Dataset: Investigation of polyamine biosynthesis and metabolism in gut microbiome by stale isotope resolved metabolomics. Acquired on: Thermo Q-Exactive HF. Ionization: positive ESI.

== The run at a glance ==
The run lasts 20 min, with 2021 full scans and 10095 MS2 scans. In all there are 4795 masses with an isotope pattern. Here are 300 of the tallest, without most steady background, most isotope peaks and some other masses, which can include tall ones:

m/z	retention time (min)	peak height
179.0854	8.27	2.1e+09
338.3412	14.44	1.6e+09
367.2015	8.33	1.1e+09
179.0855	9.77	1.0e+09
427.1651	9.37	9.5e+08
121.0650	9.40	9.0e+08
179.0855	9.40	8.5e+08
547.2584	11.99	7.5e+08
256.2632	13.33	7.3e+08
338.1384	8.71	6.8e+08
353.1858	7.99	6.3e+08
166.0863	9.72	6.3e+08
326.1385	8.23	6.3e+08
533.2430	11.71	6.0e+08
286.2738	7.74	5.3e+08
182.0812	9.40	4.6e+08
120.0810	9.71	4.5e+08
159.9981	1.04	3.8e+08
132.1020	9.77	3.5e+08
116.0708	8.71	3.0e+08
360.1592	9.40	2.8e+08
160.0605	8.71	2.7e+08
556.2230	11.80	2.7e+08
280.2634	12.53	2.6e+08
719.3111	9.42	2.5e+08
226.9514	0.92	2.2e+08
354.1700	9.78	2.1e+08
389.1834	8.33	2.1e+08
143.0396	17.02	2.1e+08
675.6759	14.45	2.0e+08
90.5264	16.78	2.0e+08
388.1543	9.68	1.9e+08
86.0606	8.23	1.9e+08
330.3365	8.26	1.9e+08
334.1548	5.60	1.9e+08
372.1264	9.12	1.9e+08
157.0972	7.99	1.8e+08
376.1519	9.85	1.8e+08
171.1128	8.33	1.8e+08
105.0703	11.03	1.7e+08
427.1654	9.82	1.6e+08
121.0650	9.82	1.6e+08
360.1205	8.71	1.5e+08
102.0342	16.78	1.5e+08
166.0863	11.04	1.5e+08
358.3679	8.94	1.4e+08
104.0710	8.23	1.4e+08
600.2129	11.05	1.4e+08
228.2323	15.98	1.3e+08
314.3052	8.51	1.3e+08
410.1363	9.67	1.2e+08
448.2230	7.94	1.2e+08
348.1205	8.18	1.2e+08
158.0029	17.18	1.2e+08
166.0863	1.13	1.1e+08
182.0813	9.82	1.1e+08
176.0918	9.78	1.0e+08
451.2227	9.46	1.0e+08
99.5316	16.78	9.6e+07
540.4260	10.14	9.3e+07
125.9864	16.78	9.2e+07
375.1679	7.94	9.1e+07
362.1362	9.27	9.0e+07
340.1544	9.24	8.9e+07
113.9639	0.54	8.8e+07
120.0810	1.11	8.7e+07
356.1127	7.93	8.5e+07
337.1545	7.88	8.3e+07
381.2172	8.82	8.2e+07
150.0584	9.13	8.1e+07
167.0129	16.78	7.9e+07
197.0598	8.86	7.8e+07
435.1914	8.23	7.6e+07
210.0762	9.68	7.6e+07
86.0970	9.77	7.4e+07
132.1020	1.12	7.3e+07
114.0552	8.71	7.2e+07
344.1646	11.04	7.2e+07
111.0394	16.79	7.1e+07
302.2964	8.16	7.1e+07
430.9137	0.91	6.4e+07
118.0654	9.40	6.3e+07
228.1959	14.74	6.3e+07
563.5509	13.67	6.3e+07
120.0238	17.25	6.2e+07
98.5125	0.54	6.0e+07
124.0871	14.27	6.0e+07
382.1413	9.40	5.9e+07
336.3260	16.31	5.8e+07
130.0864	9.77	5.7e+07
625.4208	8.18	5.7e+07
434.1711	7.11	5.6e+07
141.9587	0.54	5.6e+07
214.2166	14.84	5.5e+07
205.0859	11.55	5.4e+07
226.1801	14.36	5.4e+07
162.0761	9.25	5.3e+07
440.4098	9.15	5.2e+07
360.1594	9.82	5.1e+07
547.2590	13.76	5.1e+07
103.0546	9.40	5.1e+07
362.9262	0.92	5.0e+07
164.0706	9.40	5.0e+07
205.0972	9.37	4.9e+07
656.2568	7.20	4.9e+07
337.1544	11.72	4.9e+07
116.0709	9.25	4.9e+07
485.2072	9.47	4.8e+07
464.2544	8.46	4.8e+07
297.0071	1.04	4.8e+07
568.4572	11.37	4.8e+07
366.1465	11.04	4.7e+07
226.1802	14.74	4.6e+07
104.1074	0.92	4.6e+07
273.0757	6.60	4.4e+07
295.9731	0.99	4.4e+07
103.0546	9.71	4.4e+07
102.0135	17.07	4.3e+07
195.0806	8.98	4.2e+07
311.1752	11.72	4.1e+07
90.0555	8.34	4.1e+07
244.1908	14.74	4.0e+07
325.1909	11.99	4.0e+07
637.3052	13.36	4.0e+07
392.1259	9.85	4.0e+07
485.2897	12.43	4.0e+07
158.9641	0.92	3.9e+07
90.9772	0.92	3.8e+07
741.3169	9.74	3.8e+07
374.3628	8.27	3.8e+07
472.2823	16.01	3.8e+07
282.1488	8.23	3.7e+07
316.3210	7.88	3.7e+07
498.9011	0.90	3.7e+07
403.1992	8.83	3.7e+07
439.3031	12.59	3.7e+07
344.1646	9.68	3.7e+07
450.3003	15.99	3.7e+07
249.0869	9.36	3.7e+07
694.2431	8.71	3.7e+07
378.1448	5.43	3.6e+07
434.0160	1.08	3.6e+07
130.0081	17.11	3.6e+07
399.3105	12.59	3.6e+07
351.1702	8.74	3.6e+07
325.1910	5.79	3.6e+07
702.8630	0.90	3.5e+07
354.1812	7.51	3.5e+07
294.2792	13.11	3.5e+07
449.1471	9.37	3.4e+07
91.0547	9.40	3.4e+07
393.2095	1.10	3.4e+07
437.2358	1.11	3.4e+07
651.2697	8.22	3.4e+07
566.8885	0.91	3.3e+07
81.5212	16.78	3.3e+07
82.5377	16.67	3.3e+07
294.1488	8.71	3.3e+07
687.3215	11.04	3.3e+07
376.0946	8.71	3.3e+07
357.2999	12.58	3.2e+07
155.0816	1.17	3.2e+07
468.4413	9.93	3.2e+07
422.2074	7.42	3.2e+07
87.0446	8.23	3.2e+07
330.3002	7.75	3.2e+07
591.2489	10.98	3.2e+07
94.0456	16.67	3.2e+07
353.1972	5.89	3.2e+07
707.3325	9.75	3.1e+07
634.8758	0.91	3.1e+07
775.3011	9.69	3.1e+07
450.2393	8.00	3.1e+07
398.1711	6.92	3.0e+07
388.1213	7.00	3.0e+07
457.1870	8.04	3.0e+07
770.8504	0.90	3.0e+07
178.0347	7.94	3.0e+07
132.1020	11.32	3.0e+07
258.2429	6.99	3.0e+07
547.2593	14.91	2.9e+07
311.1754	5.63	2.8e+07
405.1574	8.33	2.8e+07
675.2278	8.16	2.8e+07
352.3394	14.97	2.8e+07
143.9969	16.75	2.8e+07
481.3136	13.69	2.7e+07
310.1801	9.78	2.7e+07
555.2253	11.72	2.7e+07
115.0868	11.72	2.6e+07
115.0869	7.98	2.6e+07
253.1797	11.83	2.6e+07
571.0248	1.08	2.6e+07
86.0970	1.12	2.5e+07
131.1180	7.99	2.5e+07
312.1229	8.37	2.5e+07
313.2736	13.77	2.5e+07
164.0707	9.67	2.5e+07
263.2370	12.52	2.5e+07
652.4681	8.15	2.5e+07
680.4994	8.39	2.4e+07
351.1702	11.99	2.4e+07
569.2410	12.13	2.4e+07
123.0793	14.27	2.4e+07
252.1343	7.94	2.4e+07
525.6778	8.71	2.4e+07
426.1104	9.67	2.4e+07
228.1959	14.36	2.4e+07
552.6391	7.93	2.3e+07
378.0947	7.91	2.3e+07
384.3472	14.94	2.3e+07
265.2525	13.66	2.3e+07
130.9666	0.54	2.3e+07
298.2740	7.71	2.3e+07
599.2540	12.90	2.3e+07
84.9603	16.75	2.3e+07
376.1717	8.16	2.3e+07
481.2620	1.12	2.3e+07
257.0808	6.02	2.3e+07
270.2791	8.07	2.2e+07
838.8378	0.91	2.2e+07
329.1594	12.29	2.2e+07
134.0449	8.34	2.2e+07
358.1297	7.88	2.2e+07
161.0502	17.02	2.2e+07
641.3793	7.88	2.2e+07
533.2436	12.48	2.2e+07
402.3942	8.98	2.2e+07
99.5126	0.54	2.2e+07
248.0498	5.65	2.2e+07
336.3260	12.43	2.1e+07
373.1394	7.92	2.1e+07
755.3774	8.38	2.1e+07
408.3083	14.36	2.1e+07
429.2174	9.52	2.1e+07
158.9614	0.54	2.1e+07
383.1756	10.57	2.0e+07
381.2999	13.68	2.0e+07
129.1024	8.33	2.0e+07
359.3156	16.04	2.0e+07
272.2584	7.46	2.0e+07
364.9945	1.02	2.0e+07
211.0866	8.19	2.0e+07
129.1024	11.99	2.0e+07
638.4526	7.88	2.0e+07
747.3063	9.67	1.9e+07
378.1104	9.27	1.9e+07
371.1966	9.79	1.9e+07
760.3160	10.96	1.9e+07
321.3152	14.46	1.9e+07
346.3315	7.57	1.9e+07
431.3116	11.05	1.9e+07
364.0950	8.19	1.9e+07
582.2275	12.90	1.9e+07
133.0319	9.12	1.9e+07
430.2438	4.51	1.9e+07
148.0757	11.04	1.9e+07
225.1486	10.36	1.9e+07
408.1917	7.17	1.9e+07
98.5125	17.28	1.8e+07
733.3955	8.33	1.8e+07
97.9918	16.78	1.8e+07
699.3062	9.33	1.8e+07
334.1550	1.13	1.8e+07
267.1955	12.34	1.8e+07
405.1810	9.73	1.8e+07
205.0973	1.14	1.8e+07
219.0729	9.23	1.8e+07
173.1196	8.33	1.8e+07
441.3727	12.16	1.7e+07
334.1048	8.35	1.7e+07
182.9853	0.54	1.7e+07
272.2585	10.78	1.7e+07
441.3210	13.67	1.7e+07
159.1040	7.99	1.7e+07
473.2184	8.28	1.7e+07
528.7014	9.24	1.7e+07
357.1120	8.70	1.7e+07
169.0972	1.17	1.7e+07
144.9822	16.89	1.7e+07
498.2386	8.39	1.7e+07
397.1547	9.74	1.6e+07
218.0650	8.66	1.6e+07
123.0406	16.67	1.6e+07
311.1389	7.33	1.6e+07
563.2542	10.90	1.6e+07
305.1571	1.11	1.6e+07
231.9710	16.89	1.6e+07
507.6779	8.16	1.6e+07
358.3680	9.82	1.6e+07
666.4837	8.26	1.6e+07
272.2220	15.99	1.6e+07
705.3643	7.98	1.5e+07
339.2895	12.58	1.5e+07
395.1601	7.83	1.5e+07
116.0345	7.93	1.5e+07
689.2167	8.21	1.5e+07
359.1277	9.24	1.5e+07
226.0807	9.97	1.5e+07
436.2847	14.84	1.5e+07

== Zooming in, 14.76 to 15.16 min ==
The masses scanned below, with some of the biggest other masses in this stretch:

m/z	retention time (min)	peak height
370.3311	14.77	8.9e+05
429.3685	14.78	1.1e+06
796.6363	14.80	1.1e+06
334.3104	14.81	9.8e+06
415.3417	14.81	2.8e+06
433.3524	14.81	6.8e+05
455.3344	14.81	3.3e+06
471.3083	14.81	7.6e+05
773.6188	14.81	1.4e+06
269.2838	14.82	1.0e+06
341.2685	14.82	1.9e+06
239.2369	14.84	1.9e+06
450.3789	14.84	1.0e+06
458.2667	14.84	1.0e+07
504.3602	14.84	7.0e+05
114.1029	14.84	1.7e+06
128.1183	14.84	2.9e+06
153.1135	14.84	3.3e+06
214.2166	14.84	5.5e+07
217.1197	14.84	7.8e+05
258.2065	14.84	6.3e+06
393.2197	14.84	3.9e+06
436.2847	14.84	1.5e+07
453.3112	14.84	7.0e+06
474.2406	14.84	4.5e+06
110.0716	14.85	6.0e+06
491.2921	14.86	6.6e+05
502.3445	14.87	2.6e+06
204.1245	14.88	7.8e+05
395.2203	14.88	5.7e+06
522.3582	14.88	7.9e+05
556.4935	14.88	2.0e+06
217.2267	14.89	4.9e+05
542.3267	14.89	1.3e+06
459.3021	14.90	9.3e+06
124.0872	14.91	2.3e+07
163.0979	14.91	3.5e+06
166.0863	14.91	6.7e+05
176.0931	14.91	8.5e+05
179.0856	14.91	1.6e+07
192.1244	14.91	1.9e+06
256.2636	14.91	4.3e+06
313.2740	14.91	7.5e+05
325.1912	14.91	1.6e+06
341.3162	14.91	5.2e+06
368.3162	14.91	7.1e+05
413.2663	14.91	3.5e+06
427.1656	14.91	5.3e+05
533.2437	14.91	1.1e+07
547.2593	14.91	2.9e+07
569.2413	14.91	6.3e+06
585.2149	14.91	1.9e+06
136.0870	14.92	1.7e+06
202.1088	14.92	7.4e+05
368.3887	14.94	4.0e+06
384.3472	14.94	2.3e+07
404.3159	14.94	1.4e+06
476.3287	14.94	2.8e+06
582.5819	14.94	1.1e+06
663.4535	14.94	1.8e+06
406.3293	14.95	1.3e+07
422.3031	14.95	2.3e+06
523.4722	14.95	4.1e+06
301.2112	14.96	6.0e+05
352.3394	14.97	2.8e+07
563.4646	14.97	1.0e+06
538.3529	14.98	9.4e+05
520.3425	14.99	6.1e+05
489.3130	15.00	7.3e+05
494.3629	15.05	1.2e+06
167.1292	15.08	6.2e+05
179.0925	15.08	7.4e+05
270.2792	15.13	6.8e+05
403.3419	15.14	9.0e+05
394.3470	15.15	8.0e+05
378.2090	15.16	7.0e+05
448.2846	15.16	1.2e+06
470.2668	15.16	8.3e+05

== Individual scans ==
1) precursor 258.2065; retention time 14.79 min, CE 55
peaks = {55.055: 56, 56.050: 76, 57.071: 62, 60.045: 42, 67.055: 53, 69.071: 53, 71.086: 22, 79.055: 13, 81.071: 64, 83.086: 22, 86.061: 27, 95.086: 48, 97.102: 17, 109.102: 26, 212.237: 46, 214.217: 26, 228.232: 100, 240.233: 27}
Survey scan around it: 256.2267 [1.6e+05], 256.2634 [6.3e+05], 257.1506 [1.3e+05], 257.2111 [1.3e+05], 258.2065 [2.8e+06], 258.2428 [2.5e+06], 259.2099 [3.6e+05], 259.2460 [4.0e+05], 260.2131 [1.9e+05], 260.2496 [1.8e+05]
Likely formula C14H27NO3 ([M+H]+, ion C14H28NO3+). Confidence 0.77.
Annotated peaks:
- 55.055 C4H7+
- 56.050 C3H6N+
- 57.071 C4H9+
- 60.045 C2H6NO+ (loss of C12H22O2)
- 67.055 C5H7+ (loss of C9H21NO3)
- 69.071 C5H9+ (loss of C9H19NO3)
- 71.086 C5H11+ (loss of C9H17NO3)
- 79.055 C6H7+
- 81.071 C6H9+ (loss of C8H19NO3)
- 83.086 C6H11+ (loss of C8H17NO3)
- 86.061 C4H8NO+ (loss of C10H20O2)
- 95.086 C7H11+ (loss of C7H17NO3)
- 97.102 C7H13+ (loss of C7H15NO3)
- 109.102 C8H13+ (loss of C6H15NO3)
- 214.217 C13H28NO+ (loss of CO2)

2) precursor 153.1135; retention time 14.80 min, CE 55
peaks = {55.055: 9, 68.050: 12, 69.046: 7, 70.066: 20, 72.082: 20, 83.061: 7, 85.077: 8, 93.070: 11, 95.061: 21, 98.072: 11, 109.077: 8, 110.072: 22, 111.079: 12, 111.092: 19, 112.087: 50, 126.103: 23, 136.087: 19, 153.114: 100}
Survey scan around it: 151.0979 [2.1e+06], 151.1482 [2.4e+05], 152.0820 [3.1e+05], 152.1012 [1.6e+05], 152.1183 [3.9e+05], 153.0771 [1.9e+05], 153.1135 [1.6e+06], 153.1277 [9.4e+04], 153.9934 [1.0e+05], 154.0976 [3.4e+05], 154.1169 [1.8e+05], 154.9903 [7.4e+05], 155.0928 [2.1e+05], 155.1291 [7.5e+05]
Ion formula C7H13N4+; adduct and structure open. Confidence 0.98.
Annotated peaks:
- 55.055 C4H7+ (loss of C3H6N4)
- 68.050 C4H6N+ (loss of C3H7N3)
- 69.046 C3H5N2+ (loss of C4H8N2)
- 70.066 C4H8N+ (loss of C3H5N3)
- 72.082 C4H10N+ (loss of C3H3N3)
- 83.061 C4H7N2+ (loss of C3H6N2)
- 85.077 C4H9N2+ (loss of C3H4N2)
- 95.061 C5H7N2+ (loss of C2H6N2)
- 98.072 C4H8N3+ (loss of C3H5N)
- 109.077 C6H9N2+ (loss of CH4N2)
- 110.072 C5H8N3+ (loss of C2H5N)
- 111.092 C6H11N2+ (loss of CH2N2)
- 112.087 C5H10N3+ (loss of C2H3N)
- 126.103 C6H12N3+ (loss of HCN)
- 136.087 C7H10N3+ (loss of NH3)
- 153.114 C7H13N4+ (precursor)

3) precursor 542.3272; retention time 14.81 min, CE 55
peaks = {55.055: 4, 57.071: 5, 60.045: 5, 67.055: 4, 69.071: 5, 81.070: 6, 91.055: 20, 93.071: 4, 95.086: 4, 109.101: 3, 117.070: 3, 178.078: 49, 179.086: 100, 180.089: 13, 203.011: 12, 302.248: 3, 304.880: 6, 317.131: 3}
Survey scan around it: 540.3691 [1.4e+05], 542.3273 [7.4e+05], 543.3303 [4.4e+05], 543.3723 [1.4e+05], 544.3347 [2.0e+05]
Best ion formula, uncertain: C35H44NO4+. Confidence 0.65.
Annotated peaks:
- 55.055 C4H7+
- 57.071 C4H9+
- 60.045 C2H6NO+
- 69.071 C5H9+
- 81.070 C6H9+
- 91.055 C7H7+
- 95.086 C7H11+
- 178.078 C14H10+•
- 179.086 C14H11+

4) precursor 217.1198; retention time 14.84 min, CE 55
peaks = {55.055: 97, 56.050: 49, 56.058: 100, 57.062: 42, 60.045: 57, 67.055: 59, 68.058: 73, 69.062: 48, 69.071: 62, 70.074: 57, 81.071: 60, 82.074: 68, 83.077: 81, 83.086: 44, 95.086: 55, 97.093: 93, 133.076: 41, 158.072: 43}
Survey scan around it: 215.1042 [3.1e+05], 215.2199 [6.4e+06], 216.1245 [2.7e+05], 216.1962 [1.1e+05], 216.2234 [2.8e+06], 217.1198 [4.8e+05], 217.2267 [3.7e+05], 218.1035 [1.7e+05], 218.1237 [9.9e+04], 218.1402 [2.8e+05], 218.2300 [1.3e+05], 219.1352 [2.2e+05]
Best ion formula, uncertain: C10H13N6+. A better scan would help confirm this. Much of the strong signal is not assigned to this ion.

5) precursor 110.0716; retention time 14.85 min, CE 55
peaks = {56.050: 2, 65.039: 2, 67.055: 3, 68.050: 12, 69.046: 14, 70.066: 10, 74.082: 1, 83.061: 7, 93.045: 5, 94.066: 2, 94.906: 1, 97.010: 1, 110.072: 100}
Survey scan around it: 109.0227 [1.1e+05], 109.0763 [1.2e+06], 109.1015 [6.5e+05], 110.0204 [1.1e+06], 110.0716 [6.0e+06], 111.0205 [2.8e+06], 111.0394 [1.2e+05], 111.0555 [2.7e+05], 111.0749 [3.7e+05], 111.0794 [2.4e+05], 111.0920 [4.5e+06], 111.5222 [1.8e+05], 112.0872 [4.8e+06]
Ion formula C5H8N3+; adduct and structure open. Confidence 1.00.
Annotated peaks:
- 56.050 C3H6N+ (loss of C2H2N2)
- 68.050 C4H6N+ (loss of CH2N2)
- 69.046 C3H5N2+ (loss of C2H3N)
- 70.066 C4H8N+ (loss of CN2)
- 83.061 C4H7N2+ (loss of HCN)
- 93.045 C5H5N2+ (loss of NH3)
- 110.072 C5H8N3+ (precursor)

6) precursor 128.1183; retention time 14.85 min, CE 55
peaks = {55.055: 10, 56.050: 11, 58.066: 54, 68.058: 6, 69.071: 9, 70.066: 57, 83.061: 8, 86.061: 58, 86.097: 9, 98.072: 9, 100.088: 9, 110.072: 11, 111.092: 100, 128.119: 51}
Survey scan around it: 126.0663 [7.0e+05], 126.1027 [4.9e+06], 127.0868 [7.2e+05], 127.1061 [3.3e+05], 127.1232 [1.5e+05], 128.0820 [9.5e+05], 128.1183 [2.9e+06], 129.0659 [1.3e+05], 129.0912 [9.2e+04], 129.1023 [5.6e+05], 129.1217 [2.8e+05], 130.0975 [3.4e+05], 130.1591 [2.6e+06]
Ion formula C6H14N3+; adduct and structure open. Confidence 1.00.
Annotated peaks:
- 55.055 C4H7+ (loss of C2H7N3)
- 56.050 C3H6N+ (loss of C3H8N2)
- 58.066 C3H8N+ (loss of C3H6N2)
- 69.071 C5H9+ (loss of CH5N3)
- 70.066 C4H8N+ (loss of C2H6N2)
- 83.061 C4H7N2+ (loss of C2H7N)
- 86.097 C5H12N+ (loss of CH2N2)
- 98.072 C4H8N3+ (loss of C2H6)
- 100.088 C4H10N3+ (loss of C2H4)
- 111.092 C6H11N2+ (loss of NH3)
- 128.119 C6H14N3+ (precursor)
Candidates for C6H13N3 [M+H]+, with the chance of each:
- 3-(3-aminopropylamino)propanenitrile, N#CCCNCCCN: 0.05
- (2-methyl-1,4,5,6-tetrahydropyrimidin-6-yl)methanamine, CC1=NCCC(CN)N1: 0.05
- none of these: 0.90

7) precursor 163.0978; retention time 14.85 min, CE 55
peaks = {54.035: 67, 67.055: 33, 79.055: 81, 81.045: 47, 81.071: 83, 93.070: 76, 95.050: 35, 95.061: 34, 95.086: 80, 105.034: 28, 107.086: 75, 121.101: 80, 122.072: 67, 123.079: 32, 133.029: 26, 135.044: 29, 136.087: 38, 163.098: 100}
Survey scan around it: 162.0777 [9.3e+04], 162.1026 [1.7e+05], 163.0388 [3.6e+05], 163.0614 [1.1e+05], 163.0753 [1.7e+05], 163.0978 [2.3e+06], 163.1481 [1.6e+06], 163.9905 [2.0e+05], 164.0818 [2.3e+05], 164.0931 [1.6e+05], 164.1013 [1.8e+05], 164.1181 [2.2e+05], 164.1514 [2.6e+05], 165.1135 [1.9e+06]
Ion formula C8H11N4+; adduct and structure open. Confidence 0.98.
Annotated peaks:
- 54.035 C3H4N+ (loss of C5H7N3)
- 67.055 C5H7+ (loss of C3H4N4)
- 79.055 C6H7+ (loss of C2H4N4)
- 81.045 C4H5N2+ (loss of C4H6N2)
- 81.071 C6H9+ (loss of C2H2N4)
- 95.061 C5H7N2+ (loss of C3H4N2)
- 122.072 C6H8N3+ (loss of C2H3N)
- 123.079 C6H9N3+•
- 136.087 C7H10N3+ (loss of HCN)
- 163.098 C8H11N4+ (precursor)

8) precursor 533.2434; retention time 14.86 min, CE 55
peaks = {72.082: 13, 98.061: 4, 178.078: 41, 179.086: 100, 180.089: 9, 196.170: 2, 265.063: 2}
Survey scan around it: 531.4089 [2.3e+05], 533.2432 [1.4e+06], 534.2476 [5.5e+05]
Likely formula C34H32N2O4 ([M+H]+, ion C34H33N2O4+). Confidence 0.93.
Annotated peaks:
- 72.082 C4H10N+
- 98.061 C5H8NO+
- 178.078 C14H10+•
- 179.086 C14H11+
Candidates for C34H32N2O4 [M+H]+, with the chance of each:
- O=C(NCCCCNC(=O)OCC1c2ccccc2-c2ccccc21)OCC1c2ccccc2-c2ccccc21 (in silico): 0.23
- none of these: 0.77

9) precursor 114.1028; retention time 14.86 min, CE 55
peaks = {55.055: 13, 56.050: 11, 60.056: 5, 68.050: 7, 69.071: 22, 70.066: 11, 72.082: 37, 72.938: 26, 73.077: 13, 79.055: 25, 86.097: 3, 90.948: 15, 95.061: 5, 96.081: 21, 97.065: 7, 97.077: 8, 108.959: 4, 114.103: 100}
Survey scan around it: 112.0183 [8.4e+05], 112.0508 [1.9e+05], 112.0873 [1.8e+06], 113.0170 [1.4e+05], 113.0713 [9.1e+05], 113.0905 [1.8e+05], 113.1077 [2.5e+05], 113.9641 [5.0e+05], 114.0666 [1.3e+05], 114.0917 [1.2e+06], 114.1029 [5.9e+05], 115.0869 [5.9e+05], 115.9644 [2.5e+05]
Ion formula C5H12N3+; adduct and structure open. The spectrum may be mixed.

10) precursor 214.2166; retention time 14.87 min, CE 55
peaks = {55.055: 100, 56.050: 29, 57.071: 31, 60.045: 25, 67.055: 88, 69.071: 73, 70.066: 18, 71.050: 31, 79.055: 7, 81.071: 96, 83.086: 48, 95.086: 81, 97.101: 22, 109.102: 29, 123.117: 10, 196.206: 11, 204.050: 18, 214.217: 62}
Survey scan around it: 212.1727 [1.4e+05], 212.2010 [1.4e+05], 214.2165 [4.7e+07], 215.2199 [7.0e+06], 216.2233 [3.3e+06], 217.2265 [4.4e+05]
Likely formula C13H27NO ([M+H]+, ion C13H28NO+). Confidence 0.79.
Annotated peaks:
- 55.055 C4H7+ (loss of C9H21NO)
- 56.050 C3H6N+ (loss of C10H22O)
- 57.071 C4H9+ (loss of C9H19NO)
- 60.045 C2H6NO+ (loss of C11H22)
- 67.055 C5H7+
- 69.071 C5H9+ (loss of C8H19NO)
- 70.066 C4H8N+ (loss of C9H20O)
- 71.050 C4H7O+ (loss of C9H21N)
- 79.055 C6H7+
- 81.071 C6H9+
- 83.086 C6H11+ (loss of C7H17NO)
- 95.086 C7H11+
- 97.101 C7H13+ (loss of C6H15NO)
- 109.102 C8H13+
- 196.206 C13H26N+ (loss of H2O)
- 214.217 C13H28NO+ (precursor)
Candidates for C13H27NO [M+H]+, with the chance of each:
- 2-aminotridecanal, CCCCCCCCCCCC(N)C=O: 0.25
- 1-aminotridecan-2-one, CCCCCCCCCCCC(=O)CN: 0.05
- none of these: 0.70

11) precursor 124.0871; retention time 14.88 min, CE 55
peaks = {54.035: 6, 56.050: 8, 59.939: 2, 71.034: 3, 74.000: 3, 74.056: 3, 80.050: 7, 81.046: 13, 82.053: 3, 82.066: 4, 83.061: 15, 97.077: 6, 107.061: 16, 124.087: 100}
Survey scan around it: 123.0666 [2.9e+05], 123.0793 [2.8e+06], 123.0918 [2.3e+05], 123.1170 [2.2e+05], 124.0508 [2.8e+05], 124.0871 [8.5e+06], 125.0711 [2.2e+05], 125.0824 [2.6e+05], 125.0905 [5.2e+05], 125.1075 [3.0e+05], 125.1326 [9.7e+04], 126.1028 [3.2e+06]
Ion formula C6H10N3+; adduct and structure open. Confidence 1.00.
Annotated peaks:
- 54.035 C3H4N+ (loss of C3H6N2)
- 56.050 C3H6N+ (loss of C3H4N2)
- 80.050 C5H6N+ (loss of CH4N2)
- 81.046 C4H5N2+ (loss of C2H5N)
- 82.066 C5H8N+ (loss of CH2N2)
- 83.061 C4H7N2+ (loss of C2H3N)
- 97.077 C5H9N2+ (loss of HCN)
- 107.061 C6H7N2+ (loss of NH3)
- 124.087 C6H10N3+ (precursor)

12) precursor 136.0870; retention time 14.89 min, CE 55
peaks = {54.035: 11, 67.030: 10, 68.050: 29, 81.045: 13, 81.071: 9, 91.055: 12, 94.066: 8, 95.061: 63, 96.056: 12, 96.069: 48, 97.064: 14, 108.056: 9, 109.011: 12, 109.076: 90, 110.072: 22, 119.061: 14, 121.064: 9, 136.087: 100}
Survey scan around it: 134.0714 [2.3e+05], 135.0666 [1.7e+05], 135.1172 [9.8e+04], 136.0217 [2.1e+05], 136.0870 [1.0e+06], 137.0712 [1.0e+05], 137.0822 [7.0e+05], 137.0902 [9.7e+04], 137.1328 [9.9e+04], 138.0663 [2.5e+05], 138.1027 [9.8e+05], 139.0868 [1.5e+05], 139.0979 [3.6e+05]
Ion formula C7H10N3+; adduct and structure open. Confidence 1.00.
Annotated peaks:
- 54.035 C3H4N+ (loss of C4H6N2)
- 67.030 C3H3N2+ (loss of C4H7N)
- 68.050 C4H6N+ (loss of C3H4N2)
- 81.045 C4H5N2+ (loss of C3H5N)
- 81.071 C6H9+ (loss of CHN3)
- 94.066 C6H8N+ (loss of CH2N2)
- 95.061 C5H7N2+ (loss of C2H3N)
- 96.056 C4H6N3+ (loss of C3H4)
- 108.056 C5H6N3+ (loss of C2H4)
- 109.076 C6H9N2+ (loss of HCN)
- 110.072 C5H8N3+ (loss of C2H2)
- 119.061 C7H7N2+ (loss of NH3)
- 121.064 C6H7N3+•
- 136.087 C7H10N3+ (precursor)

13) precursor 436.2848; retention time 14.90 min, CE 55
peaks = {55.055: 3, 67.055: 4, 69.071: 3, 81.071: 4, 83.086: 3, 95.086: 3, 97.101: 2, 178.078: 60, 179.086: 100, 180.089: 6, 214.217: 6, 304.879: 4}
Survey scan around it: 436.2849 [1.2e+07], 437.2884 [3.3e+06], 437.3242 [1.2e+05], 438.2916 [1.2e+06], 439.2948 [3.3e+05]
Ion formula C28H38NO3+; adduct and structure open. Confidence 0.99.
Annotated peaks:
- 67.055 C5H7+
- 178.078 C14H10+•
- 179.086 C14H11+
- 214.217 C13H28NO+

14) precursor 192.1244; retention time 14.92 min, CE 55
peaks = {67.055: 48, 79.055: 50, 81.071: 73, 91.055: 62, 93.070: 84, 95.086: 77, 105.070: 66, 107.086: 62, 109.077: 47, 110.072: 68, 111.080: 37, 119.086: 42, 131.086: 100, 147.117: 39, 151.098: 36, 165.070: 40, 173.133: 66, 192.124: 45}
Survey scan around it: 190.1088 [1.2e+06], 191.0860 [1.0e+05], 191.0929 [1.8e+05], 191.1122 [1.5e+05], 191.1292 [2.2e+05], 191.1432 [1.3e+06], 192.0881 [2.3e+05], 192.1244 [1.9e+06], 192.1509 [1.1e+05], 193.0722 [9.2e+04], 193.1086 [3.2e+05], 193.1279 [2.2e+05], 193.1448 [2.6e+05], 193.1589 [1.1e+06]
Ion formula C9H14N5+; adduct and structure open. This ion alone may not settle the call. Confidence 0.97.
Annotated peaks:
- 67.055 C5H7+ (loss of C4H7N5)
- 79.055 C6H7+ (loss of C3H7N5)
- 81.071 C6H9+ (loss of C3H5N5)
- 109.077 C6H9N2+ (loss of C3H5N3)
- 110.072 C5H8N3+ (loss of C4H6N2)
- 151.098 C7H11N4+ (loss of C2H3N)
- 192.124 C9H14N5+ (precursor)

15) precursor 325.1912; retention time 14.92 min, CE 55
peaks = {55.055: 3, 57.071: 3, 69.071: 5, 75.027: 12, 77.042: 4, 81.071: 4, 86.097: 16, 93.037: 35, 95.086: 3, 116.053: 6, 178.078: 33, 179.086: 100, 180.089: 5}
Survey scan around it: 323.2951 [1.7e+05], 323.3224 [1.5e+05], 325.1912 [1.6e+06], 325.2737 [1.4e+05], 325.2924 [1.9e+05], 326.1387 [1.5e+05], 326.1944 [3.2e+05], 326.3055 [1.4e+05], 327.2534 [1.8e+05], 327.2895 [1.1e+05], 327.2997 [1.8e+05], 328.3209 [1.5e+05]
Ion formula C20H25N2O2+; adduct and structure open. Confidence 1.00. Class: Fluorenes.
Annotated peaks:
- 69.071 C5H9+
- 86.097 C5H12N+
- 178.078 C14H10+•
- 179.086 C14H11+ (loss of C6H14N2O2)

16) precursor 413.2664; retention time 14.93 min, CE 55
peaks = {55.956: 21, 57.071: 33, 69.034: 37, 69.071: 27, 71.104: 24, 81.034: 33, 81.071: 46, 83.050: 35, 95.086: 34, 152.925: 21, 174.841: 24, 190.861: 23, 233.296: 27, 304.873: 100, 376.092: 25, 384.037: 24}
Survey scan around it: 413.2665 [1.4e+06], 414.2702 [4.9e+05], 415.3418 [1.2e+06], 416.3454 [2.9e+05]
Best ion formula, uncertain: C24H38NaO4+. A better scan would help confirm this. Much of the strong signal is not assigned to this ion.

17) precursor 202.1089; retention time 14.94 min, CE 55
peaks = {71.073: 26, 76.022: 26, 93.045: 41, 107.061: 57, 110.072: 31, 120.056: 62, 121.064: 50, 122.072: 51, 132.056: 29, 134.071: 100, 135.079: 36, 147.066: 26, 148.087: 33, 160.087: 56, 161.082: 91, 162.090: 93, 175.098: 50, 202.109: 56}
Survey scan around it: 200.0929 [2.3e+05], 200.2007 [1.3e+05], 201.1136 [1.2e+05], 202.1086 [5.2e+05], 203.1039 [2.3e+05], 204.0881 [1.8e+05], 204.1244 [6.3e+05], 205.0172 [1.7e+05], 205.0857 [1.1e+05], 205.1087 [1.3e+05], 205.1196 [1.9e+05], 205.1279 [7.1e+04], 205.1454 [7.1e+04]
Ion formula C10H12N5+; adduct and structure open. Confidence 0.99.
Annotated peaks:
- 93.045 C5H5N2+ (loss of C5H7N3)
- 107.061 C6H7N2+ (loss of C4H5N3)
- 110.072 C5H8N3+ (loss of C5H4N2)
- 120.056 C6H6N3+ (loss of C4H6N2)
- 121.064 C6H7N3+•
- 122.072 C6H8N3+ (loss of C4H4N2)
- 132.056 C7H6N3+ (loss of C3H6N2)
- 134.071 C7H8N3+ (loss of C3H4N2)
- 135.079 C7H9N3+•
- 147.066 C7H7N4+ (loss of C3H5N)
- 148.087 C8H10N3+ (loss of C2H2N2)
- 160.087 C9H10N3+ (loss of CH2N2)
- 161.082 C8H9N4+ (loss of C2H3N)
- 162.090 C8H10N4+•
- 175.098 C9H11N4+ (loss of HCN)
- 202.109 C10H12N5+ (precursor)

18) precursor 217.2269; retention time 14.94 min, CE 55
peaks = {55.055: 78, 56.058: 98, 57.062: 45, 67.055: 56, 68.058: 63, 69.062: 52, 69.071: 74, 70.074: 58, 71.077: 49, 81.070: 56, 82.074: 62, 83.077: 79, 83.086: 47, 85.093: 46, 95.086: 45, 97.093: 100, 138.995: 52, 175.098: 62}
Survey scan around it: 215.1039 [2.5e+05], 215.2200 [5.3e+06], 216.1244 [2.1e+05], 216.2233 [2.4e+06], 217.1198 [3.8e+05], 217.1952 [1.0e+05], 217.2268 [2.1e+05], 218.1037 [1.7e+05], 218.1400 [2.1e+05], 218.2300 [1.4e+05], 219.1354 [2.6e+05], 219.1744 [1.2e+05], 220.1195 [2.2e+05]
No annotation. The spectrum may be mixed.

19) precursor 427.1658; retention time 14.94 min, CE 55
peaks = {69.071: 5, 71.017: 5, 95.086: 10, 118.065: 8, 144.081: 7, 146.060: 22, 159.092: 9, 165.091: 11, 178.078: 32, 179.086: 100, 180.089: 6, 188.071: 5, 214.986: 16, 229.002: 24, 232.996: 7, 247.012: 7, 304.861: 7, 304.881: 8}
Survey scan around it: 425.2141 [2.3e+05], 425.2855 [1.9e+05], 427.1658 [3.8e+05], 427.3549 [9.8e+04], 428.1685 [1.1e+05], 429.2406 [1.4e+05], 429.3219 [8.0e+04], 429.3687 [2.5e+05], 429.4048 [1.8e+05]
Tentatively O=C(NC(Cc1c[nH]c2ccccc12)C(=O)O)OCC1c2ccccc2-c2ccccc21 or a related isomer (C26H22N2O4, [M+H]+). Confidence 0.58. Class: Fluorenes.
Annotated peaks:
- 69.071 C5H9+
- 95.086 C7H11+
- 118.065 C8H8N+
- 144.081 C10H10N+
- 146.060 C9H8NO+
- 159.092 C10H11N2+
- 165.091 C10H13O2+
- 178.078 C14H10+•
- 179.086 C14H11+
- 188.071 C11H10NO2+
Candidates for C26H22N2O4 [M+H]+, with the chance of each:
- O=C(NC(Cc1c[nH]c2ccccc12)C(=O)O)OCC1c2ccccc2-c2ccccc21: 0.22
- O=C(NC(Cc1cccc2[nH]ccc12)C(=O)O)OCC1c2ccccc2-c2ccccc21: 0.04
- NC(Cc1cn(C(=O)OCC2c3ccccc3-c3ccccc32)c2ccccc12)C(=O)O: 0.03
- none of these: 0.71

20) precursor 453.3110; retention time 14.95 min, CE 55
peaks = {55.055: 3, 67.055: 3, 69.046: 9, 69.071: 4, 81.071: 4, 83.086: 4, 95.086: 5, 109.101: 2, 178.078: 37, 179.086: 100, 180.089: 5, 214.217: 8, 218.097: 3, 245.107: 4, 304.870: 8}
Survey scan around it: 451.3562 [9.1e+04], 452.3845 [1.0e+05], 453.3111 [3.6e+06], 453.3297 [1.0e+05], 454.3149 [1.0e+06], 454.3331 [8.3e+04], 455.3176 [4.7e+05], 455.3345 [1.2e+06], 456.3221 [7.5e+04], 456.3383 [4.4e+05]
Comes out with scan 13, and together they fit one molecule, C28H37NO3, as [M+H]+ there and [M+NH4]+ here. So this ion is probably C28H41N2O3+.
Annotated peaks:
- 69.046 C3H5N2+
- 95.086 C7H11+
- 178.078 C14H10+•
- 179.086 C14H11+
- 214.217 C13H28NO+

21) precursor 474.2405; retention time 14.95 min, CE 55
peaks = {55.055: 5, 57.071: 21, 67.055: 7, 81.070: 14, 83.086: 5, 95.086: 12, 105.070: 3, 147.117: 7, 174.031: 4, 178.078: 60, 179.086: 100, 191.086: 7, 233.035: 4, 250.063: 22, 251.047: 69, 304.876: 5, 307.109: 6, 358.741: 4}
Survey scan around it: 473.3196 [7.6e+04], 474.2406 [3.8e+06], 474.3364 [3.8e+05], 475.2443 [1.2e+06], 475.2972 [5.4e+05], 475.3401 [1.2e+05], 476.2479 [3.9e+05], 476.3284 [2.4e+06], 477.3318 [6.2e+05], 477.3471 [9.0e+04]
Appears at about the same time as scan 13, and the two masses fit one molecule, C28H37NO3, as [M+H]+ there and [M+K]+ here. That would make the ion C28H37KNO3+.
Annotated peaks:
- 55.055 C4H7+
- 57.071 C4H9+
- 67.055 C5H7+
- 81.070 C6H9+
- 83.086 C6H11+
- 95.086 C7H11+
- 147.117 C11H15+
- 178.078 C14H10+•
- 179.086 C14H11+
- 191.086 C15H11+
- 250.063 C16H10O3+•

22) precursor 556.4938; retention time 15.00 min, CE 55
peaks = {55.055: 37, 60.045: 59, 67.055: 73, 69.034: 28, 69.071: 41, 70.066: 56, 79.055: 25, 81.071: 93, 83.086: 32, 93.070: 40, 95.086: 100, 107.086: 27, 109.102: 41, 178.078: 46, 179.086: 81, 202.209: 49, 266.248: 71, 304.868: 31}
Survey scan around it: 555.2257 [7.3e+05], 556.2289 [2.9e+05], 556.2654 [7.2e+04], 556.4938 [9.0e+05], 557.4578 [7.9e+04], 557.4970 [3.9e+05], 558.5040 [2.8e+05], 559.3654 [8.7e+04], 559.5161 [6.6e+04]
Likely formula C33H65NO5 ([M+H]+, ion C33H66NO5+). Confidence 0.70.
Annotated peaks:
- 55.055 C4H7+
- 60.045 C2H6NO+
- 67.055 C5H7+
- 69.034 C4H5O+
- 69.071 C5H9+
- 70.066 C4H8N+
- 79.055 C6H7+
- 81.071 C6H9+
- 83.086 C6H11+
- 93.070 C7H9+
- 95.086 C7H11+
- 107.086 C8H11+
- 109.102 C8H13+
- 266.248 C17H32NO+

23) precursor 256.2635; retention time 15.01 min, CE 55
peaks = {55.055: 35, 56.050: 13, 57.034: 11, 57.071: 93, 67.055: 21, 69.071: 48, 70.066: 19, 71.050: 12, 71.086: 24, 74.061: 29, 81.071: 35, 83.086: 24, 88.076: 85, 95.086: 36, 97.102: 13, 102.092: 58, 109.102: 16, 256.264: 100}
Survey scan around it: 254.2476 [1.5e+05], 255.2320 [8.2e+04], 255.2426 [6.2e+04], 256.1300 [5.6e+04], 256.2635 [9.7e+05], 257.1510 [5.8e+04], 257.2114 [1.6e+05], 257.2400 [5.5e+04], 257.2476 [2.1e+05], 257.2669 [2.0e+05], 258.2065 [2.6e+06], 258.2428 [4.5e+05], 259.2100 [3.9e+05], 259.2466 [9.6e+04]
Likely formula C16H33NO ([M+H]+, ion C16H34NO+). Confidence 0.95.
Annotated peaks:
- 55.055 C4H7+
- 56.050 C3H6N+
- 57.034 C3H5O+ (loss of C13H29N)
- 57.071 C4H9+ (loss of C12H25NO)
- 67.055 C5H7+
- 69.071 C5H9+ (loss of C11H25NO)
- 70.066 C4H8N+ (loss of C12H26O)
- 71.050 C4H7O+ (loss of C12H27N)
- 71.086 C5H11+ (loss of C11H23NO)
- 74.061 C3H8NO+ (loss of C13H26)
- 81.071 C6H9+
- 83.086 C6H11+ (loss of C10H23NO)
- 88.076 C4H10NO+ (loss of C12H24)
- 95.086 C7H11+
- 97.102 C7H13+ (loss of C9H21NO)
- 102.092 C5H12NO+ (loss of C11H22)
- 109.102 C8H13+
- 256.264 C16H34NO+ (precursor)

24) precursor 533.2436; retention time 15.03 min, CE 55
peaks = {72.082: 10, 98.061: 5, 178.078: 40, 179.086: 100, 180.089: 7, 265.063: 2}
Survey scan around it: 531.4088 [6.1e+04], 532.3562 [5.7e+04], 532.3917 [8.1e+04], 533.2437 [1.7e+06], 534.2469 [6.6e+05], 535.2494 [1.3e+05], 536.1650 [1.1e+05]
Ion formula C34H33N2O4+; adduct and structure open. Confidence 0.93.
Annotated peaks:
- 72.082 C4H10N+
- 98.061 C5H8NO+
- 178.078 C14H10+•
- 179.086 C14H11+

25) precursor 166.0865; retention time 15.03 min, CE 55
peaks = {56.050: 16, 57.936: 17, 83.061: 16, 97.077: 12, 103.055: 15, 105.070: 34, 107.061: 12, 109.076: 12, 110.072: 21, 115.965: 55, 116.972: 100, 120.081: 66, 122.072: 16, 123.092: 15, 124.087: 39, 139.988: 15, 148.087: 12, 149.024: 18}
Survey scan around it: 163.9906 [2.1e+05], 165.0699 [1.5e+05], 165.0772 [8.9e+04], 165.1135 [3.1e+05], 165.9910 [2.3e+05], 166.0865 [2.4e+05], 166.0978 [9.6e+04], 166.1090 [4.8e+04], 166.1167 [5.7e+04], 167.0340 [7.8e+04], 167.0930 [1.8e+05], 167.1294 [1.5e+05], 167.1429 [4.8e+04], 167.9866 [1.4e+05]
Likely formula C9H11NO2 ([M+H]+, ion C9H12NO2+). The spectrum may be mixed.

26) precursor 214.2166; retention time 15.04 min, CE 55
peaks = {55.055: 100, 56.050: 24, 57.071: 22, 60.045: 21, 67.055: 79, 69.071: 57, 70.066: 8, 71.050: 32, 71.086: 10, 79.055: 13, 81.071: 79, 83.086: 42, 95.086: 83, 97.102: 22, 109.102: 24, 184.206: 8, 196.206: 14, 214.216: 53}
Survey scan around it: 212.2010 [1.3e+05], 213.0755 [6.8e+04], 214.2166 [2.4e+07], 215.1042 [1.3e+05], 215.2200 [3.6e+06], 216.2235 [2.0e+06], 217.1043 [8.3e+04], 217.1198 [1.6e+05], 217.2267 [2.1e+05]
Likely formula C13H27NO ([M+H]+, ion C13H28NO+). Confidence 0.79.
Annotated peaks:
- 55.055 C4H7+ (loss of C9H21NO)
- 56.050 C3H6N+ (loss of C10H22O)
- 57.071 C4H9+ (loss of C9H19NO)
- 60.045 C2H6NO+ (loss of C11H22)
- 67.055 C5H7+
- 69.071 C5H9+ (loss of C8H19NO)
- 70.066 C4H8N+ (loss of C9H20O)
- 71.050 C4H7O+ (loss of C9H21N)
- 71.086 C5H11+ (loss of C8H17NO)
- 79.055 C6H7+
- 81.071 C6H9+
- 83.086 C6H11+ (loss of C7H17NO)
- 95.086 C7H11+
- 97.102 C7H13+ (loss of C6H15NO)
- 109.102 C8H13+
- 184.206 C12H26N+ (loss of CH2O)
- 196.206 C13H26N+ (loss of H2O)
- 214.216 C13H28NO+ (precursor)
Candidates for C13H27NO [M+H]+, with the chance of each:
- 2-aminotridecanal, CCCCCCCCCCCC(N)C=O: 0.25
- 1-aminotridecan-2-one, CCCCCCCCCCCC(=O)CN: 0.05
- none of these: 0.70

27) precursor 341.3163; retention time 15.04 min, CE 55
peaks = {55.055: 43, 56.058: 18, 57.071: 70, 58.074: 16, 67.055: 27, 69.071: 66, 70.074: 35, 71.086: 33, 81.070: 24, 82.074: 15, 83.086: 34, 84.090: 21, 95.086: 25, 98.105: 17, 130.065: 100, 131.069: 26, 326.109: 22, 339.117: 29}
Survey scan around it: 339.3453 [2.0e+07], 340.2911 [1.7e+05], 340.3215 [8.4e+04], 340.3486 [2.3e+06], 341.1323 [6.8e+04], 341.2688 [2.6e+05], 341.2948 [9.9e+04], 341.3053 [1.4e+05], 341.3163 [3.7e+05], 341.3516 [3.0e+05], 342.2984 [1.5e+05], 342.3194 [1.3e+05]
Best ion formula, uncertain: C20H41N2O2+. This spectrum alone may not be enough to confirm it. Confidence 0.72. The spectrum may be mixed.
Annotated peaks:
- 55.055 C4H7+
- 57.071 C4H9+
- 67.055 C5H7+
- 69.071 C5H9+
- 71.086 C5H11+
- 81.070 C6H9+
- 83.086 C6H11+
- 95.086 C7H11+
Candidates for C20H40N2O2 [M+H]+, with the chance of each:
- CCCCCCCCCCCCCCCC(=O)NCCCC(N)=O (in silico): 0.10
- none of these: 0.90

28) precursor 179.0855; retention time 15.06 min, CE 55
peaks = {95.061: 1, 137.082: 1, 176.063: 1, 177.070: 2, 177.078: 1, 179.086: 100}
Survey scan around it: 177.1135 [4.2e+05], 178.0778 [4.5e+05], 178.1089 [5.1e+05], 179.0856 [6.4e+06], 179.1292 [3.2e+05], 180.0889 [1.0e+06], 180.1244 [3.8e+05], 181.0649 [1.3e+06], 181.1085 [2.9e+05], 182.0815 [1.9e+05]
Ion formula C14H11+; adduct and structure open. A better scan would help confirm this.

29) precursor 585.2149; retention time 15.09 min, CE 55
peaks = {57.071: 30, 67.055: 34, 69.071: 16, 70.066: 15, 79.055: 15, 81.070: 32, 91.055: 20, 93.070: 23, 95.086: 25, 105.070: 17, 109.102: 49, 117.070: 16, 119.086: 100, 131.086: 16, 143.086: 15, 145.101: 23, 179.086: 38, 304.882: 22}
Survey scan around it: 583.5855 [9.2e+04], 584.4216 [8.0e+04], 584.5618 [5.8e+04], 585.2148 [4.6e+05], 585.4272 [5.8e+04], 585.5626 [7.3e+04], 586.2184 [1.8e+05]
Likely formula C35H34N2O4 ([M+K]+, ion C35H34KN2O4+). This ion alone may not settle the call. Confidence 0.79.
Annotated peaks:
- 57.071 C4H9+
- 67.055 C5H7+
- 69.071 C5H9+
- 70.066 C4H8N+
- 79.055 C6H7+
- 81.070 C6H9+
- 91.055 C7H7+
- 93.070 C7H9+
- 95.086 C7H11+
- 105.070 C8H9+
- 109.102 C8H13+
- 117.070 C9H9+
- 119.086 C9H11+
- 131.086 C10H11+
- 143.086 C11H11+
- 145.101 C11H13+
- 179.086 C14H11+

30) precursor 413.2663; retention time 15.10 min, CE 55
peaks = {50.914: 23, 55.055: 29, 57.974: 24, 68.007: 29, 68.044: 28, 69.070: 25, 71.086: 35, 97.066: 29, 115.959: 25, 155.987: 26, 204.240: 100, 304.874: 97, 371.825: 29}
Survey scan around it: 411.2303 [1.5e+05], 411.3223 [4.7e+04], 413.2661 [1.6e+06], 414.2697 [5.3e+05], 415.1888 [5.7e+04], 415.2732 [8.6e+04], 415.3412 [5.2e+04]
Best ion formula, uncertain: C24H38NaO4+. A better scan would help confirm this. Much of the strong signal is not assigned to this ion.

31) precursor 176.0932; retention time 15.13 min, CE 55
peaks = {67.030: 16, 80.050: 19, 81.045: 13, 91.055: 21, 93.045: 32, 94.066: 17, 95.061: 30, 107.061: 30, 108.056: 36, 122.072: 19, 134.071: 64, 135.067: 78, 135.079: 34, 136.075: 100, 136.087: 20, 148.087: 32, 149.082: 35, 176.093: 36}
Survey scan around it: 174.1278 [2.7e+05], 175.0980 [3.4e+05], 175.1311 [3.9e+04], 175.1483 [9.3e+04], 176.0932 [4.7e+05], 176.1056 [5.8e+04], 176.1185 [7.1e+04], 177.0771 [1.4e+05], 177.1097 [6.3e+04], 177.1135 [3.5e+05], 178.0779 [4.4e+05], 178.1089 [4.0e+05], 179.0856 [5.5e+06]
Ion formula C8H10N5+; adduct and structure open. Confidence 0.99.
Annotated peaks:
- 67.030 C3H3N2+ (loss of C5H7N3)
- 80.050 C5H6N+ (loss of C3H4N4)
- 81.045 C4H5N2+ (loss of C4H5N3)
- 93.045 C5H5N2+ (loss of C3H5N3)
- 94.066 C6H8N+ (loss of C2H2N4)
- 95.061 C5H7N2+ (loss of C3H3N3)
- 107.061 C6H7N2+ (loss of C2H3N3)
- 108.056 C5H6N3+ (loss of C3H4N2)
- 122.072 C6H8N3+ (loss of C2H2N2)
- 134.071 C7H8N3+ (loss of CH2N2)
- 135.067 C6H7N4+ (loss of C2H3N)
- 135.079 C7H9N3+•
- 136.075 C6H8N4+•
- 136.087 C7H10N3+ (loss of CN2)
- 149.082 C7H9N4+ (loss of HCN)
- 176.093 C8H10N5+ (precursor)

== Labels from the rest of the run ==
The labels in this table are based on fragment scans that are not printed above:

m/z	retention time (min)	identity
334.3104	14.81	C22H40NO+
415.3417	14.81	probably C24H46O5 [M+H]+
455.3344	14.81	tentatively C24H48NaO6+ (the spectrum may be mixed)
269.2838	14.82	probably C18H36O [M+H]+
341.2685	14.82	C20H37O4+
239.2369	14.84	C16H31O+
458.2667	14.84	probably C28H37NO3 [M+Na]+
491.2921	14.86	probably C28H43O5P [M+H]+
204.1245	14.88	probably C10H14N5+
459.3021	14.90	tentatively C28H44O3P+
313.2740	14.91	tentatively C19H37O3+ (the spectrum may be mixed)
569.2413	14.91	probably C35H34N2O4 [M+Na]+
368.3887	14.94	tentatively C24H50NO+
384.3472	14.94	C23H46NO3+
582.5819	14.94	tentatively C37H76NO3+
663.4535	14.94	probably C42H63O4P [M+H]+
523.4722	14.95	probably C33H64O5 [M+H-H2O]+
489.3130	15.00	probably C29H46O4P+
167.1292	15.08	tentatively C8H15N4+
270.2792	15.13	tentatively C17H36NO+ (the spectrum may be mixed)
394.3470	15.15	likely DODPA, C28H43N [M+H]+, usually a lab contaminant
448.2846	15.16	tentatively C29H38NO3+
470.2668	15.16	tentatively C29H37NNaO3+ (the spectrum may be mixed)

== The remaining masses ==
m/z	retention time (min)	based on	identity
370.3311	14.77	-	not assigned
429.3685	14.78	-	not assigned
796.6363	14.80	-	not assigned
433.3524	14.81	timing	probably [M+H]+ of the molecule that gives 455.3344 (tentatively C24H48O6)
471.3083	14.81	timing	probably [M+K]+ of the molecule that gives 455.3344 (tentatively C24H48O6)
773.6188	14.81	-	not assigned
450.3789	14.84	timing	probably [M+NH4]+ of the molecule that gives 455.3344 (tentatively C24H48O6)
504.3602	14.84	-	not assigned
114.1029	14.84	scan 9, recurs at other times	probably C5H12N3+ (the spectrum may be mixed) (perhaps background, or a peak's tail)
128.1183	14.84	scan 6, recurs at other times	C6H14N3+ (perhaps background, or a peak's tail)
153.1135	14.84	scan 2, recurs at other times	C7H13N4+ (perhaps background, or a peak's tail)
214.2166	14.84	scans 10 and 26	probably C13H27NO [M+H]+
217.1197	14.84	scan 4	tentatively C10H13N6+ (the spectrum may be mixed)
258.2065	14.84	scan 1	probably C14H27NO3 [M+H]+
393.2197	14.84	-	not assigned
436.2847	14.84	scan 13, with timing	probably [M+H]+ of the molecule that gives 458.2667 (C28H37NO3)
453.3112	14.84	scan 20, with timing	probably [M+NH4]+ of the molecule that gives 458.2667 (C28H37NO3)
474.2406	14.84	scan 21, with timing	probably [M+K]+ of the molecule that gives 458.2667 (C28H37NO3)
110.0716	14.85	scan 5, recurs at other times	C5H8N3+ (perhaps background, or a peak's tail)
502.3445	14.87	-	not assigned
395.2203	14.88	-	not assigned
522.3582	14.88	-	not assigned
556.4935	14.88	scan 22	probably C33H65NO5 [M+H]+
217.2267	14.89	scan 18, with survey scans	probably an isotope peak of 216.2234
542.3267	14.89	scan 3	tentatively C35H44NO4+
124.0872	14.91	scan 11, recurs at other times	C6H10N3+ (perhaps background, or a peak's tail)
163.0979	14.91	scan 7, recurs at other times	C8H11N4+ (perhaps background, or a peak's tail)
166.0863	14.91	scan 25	probably C9H11NO2 [M+H]+ (the spectrum may be mixed)
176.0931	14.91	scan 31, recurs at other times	C8H10N5+ (perhaps background, or a peak's tail)
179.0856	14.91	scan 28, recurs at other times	probably C14H11+ (perhaps background, or a peak's tail)
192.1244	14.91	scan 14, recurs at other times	probably C9H14N5+ (perhaps background, or a peak's tail)
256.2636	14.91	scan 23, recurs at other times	probably C16H33NO [M+H]+ (perhaps background, or a peak's tail)
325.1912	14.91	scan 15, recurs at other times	C20H25N2O2+ (perhaps background, or a peak's tail)
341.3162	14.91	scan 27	tentatively C20H41N2O2+ (the spectrum may be mixed)
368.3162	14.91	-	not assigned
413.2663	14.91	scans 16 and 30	tentatively C24H38NaO4+ (the spectrum may be mixed)
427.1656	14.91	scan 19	tentatively O=C(NC(Cc1c[nH]c2ccccc12)C(=O)O)OCC1c2ccccc2-c2ccccc21 or an isomer, C26H22N2O4 [M+H]+
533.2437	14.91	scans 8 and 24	probably C34H32N2O4 [M+H]+
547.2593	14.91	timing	probably [M+H]+ of the molecule that gives 569.2413 (C35H34N2O4)
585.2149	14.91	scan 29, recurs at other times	probably C35H34N2O4 [M+K]+ (perhaps background, or a peak's tail)
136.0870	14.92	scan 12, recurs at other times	C7H10N3+ (perhaps background, or a peak's tail)
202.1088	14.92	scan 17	C10H12N5+
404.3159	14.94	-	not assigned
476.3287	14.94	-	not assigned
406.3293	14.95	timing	probably [M+Na]+ of the molecule that gives 384.3472 (C23H45NO3)
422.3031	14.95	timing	probably [M+K]+ of the molecule that gives 384.3472 (C23H45NO3)
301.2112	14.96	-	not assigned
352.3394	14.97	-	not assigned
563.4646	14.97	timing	probably [M+Na]+ of the molecule that gives 523.4722 (C33H64O5)
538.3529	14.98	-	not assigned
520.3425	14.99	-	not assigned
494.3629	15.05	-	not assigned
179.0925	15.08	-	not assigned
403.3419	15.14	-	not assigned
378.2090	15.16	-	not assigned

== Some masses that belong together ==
- At 14.81 min, 4 masses probably come from one molecule, C24H48O6: 455.3344 [M+Na]+, 433.3524 [M+H]+, 450.3789 [M+NH4]+ and 471.3083 [M+K]+.
- At 14.84 min, 4 masses probably come from one molecule, C28H37NO3: 458.2667 [M+Na]+, 436.2847 [M+H]+, 453.3112 [M+NH4]+ and 474.2406 [M+K]+.
- At 14.91 min, 2 masses probably come from one molecule, C35H34N2O4: 569.2413 [M+Na]+ and 547.2593 [M+H]+.
- At 14.94 min, 3 masses probably come from one molecule, C23H45NO3: 384.3472 [M+H]+, 406.3293 [M+Na]+ and 422.3031 [M+K]+.
- At 14.95 min, 2 masses probably come from one molecule, C33H64O5: 523.4722 [M+H-H2O]+ and 563.4646 [M+Na]+.